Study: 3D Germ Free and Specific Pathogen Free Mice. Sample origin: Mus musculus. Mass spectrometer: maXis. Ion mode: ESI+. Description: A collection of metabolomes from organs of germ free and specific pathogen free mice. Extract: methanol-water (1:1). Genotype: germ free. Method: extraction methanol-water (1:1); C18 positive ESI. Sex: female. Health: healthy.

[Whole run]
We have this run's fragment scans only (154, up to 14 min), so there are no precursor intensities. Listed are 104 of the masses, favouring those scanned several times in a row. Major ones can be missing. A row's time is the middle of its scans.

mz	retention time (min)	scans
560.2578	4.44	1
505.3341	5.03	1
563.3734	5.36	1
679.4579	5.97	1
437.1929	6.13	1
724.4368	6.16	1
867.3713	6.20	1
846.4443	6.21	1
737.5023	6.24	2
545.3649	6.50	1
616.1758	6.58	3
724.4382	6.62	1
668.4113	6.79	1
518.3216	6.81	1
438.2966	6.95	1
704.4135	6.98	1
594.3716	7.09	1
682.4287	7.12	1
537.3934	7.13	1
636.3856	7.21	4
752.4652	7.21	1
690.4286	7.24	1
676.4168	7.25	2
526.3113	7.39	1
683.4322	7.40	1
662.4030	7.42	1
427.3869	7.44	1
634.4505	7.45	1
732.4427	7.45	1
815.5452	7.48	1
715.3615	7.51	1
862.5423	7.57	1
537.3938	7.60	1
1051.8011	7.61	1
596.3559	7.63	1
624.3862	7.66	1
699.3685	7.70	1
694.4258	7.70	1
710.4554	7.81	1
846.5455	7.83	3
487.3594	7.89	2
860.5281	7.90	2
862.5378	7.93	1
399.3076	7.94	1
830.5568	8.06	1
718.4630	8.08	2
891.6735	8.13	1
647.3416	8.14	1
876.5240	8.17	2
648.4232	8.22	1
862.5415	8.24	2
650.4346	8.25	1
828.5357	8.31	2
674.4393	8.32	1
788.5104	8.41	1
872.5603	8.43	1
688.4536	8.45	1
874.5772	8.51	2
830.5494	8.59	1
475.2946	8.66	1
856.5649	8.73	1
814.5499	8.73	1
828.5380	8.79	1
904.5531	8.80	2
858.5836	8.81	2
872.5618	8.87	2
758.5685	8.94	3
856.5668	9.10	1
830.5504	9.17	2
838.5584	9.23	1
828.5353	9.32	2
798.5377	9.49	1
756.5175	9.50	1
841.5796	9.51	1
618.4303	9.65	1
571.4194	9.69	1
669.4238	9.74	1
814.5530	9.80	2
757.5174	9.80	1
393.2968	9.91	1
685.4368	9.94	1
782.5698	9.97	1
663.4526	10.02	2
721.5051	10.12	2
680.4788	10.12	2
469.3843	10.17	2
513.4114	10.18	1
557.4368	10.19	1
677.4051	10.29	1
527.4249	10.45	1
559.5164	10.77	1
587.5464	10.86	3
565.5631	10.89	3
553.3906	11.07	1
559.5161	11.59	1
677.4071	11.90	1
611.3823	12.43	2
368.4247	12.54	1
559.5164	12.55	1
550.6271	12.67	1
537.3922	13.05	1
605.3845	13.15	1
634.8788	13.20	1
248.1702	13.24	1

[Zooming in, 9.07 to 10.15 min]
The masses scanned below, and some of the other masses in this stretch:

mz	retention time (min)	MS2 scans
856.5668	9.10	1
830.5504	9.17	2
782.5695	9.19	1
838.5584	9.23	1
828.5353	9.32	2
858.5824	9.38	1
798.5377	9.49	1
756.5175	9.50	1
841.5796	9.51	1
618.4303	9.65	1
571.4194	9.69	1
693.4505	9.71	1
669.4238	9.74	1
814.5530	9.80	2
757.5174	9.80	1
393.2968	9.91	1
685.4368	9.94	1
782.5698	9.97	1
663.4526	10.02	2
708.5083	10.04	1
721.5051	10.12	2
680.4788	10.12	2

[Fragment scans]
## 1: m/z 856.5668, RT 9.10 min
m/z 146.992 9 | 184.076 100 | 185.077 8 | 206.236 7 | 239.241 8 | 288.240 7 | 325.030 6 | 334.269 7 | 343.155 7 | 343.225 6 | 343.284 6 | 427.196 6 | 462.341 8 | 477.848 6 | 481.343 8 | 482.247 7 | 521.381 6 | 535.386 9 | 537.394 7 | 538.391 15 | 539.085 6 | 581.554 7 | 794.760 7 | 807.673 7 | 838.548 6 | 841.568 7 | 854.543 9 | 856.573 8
Fragment formulas: 481.343 C28H50O4P+, 462.341 C24H48NO7+, 343.155 C20H23O5+, 146.992 C4H3O6+. Best ion formula, uncertain: C46H83NO11P+. Confidence 0.80.

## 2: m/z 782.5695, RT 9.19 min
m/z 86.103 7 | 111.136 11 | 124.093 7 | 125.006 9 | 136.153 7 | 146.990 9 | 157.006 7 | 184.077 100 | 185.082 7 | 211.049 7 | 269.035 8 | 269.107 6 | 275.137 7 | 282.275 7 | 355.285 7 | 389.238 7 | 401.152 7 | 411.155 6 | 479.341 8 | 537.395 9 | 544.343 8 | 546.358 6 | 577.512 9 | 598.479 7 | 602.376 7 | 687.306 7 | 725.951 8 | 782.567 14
Assigned product ions: 544.343 C28H51NO7P+, 269.035 C15H10O3P+. Best ion formula, uncertain: C44H81NO8P+.

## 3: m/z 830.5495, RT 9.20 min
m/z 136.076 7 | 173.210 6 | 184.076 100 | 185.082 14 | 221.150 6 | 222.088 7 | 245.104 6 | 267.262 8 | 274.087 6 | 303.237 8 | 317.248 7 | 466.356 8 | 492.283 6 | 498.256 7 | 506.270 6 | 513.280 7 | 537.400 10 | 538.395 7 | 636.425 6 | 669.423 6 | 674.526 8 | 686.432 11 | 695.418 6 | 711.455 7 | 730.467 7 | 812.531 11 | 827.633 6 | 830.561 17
Best ion formula, uncertain: C44H81NO11P+. This scan alone may not settle the call. Confidence 0.78.

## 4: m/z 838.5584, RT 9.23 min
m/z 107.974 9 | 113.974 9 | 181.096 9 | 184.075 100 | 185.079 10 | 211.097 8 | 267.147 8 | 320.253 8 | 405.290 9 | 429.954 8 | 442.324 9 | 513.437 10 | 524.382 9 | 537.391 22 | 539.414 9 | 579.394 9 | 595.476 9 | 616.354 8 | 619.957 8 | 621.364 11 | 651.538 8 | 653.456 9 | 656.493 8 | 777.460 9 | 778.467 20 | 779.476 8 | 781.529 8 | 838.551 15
Fragment formulas: 653.456 C37H66O7P+, 211.097 C11H15O4+. Best ion formula, uncertain: C46H81NO10P+. Confidence 0.81. Class: Glycerophospholipids.

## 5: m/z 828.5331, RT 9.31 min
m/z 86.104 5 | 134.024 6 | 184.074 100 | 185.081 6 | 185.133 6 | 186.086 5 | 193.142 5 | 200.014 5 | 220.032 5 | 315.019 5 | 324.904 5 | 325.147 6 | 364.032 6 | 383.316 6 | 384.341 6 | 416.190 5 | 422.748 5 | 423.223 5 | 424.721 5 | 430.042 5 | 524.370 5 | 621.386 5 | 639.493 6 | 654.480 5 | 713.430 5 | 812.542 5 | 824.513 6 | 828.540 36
A weak lead: PC 36:5;O3, C44H78NO11P, [M+H]+. This scan alone may not settle the call. Confidence 0.52.

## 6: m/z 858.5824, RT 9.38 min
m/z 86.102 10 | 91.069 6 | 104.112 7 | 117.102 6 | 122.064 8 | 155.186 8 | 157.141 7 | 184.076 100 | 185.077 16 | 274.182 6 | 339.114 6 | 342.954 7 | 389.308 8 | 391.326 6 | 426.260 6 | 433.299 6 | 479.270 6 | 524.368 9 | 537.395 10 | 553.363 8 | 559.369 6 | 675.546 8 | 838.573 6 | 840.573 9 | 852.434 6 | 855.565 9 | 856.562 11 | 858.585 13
Fragment formulas: 840.573 C46H83NO10P+, 675.546 C42H76O4P+, 553.363 C31H54O6P+, 524.368 C26H55NO7P+. Best ion formula, uncertain: C46H85NO11P+. Confidence 0.84. Class: Glycerophospholipids.

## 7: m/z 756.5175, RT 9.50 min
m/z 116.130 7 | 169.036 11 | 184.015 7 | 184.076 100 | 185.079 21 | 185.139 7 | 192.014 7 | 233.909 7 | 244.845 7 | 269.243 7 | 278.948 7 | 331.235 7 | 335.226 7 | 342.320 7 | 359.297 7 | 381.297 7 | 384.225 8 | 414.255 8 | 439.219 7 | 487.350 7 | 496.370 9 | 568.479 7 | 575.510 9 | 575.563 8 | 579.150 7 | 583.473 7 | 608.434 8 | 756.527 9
Best ion formula, uncertain: C41H75NO9P+. Confidence 0.74. Class: Glycerophospholipids.

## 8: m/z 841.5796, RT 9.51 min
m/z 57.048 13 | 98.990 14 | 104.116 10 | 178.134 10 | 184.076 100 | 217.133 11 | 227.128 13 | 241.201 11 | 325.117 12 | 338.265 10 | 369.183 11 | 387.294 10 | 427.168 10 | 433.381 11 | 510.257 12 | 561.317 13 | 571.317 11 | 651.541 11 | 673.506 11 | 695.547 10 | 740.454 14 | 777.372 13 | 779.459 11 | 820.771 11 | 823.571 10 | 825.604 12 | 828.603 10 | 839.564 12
Mass differences fit H2O to 823.571. Best ion formula, uncertain: C46H83NO10P+. The selected precursor is its M+1 isotope peak. Confidence 0.79.

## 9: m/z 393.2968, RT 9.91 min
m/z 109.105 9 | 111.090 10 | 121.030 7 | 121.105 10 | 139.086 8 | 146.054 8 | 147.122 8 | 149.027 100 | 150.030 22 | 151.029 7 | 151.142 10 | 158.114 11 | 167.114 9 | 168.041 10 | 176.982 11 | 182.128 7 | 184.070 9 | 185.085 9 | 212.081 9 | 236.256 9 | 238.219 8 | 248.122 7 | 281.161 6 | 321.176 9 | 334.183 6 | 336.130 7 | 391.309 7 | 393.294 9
Ion formula C22H42NaO4+; adduct and structure open. This scan alone may not settle the call. Much of the strong signal is not assigned to this ion.

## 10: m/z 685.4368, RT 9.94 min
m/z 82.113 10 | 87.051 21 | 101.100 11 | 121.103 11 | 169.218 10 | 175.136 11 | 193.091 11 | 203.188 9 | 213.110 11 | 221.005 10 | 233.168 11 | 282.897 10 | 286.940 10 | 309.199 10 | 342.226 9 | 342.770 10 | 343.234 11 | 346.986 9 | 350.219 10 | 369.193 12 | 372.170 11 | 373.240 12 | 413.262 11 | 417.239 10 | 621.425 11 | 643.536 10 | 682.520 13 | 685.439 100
Ion formula C42H63NaO4P+; adduct and structure open. Another ion of the same compound would help confirm this.

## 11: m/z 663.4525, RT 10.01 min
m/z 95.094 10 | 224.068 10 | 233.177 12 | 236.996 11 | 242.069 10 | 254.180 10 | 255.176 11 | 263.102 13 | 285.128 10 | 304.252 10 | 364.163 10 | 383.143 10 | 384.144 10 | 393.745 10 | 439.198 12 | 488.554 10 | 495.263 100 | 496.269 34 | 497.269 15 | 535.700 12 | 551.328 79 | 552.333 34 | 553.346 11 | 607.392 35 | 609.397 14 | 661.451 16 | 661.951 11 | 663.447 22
Mass differences fit C4H8 to 607.392. Fragments: 607.392 C38H56O4P+, 551.328 C34H48O4P+. Ion formula C42H64O4P+; adduct and structure open.

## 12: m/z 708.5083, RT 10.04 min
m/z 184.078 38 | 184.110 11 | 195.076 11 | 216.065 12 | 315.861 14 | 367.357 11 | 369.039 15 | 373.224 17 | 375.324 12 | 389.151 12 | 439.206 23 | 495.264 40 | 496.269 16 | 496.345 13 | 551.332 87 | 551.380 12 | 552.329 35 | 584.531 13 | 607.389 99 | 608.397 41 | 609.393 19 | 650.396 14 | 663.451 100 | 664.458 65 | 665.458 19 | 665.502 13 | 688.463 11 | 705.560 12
Mass differences fit HNCO to 665.502, C2H7N to 663.451. Best ion formula, uncertain: C49H67NNaO+. This scan alone may not settle the call. Confidence 0.75.

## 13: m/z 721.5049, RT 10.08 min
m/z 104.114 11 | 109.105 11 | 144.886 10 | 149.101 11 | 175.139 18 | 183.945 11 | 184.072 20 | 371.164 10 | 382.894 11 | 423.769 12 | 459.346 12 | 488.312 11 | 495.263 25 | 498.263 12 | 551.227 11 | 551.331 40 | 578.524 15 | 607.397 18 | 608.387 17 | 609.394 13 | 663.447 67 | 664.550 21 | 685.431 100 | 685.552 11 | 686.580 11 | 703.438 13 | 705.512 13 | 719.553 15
Best ion formula, uncertain: C44H70N2O4P+. Another ion of the same compound would help confirm this.

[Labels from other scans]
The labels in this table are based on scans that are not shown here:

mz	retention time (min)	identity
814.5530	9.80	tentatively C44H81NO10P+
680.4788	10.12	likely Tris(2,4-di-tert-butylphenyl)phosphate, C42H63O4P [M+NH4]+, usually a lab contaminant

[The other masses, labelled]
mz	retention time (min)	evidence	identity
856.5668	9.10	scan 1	tentatively C46H83NO11P+
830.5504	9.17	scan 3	tentatively C44H81NO11P+
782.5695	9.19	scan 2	tentatively C44H81NO8P+
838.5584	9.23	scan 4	tentatively C46H81NO10P+
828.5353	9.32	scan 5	tentatively PC 36:5;O3, C44H78NO11P [M+H]+
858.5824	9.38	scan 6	tentatively C46H85NO11P+
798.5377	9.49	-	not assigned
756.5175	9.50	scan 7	tentatively C41H75NO9P+
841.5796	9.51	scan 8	perhaps an isotope peak of C46H83NO10P+
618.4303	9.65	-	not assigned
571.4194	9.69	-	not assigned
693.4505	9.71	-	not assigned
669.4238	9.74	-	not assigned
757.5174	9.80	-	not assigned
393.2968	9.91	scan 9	probably C22H42NaO4+ (the spectrum may be mixed)
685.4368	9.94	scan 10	probably C42H63NaO4P+
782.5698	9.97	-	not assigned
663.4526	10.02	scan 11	probably C42H64O4P+
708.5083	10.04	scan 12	tentatively C49H67NNaO+
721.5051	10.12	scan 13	tentatively C44H70N2O4P+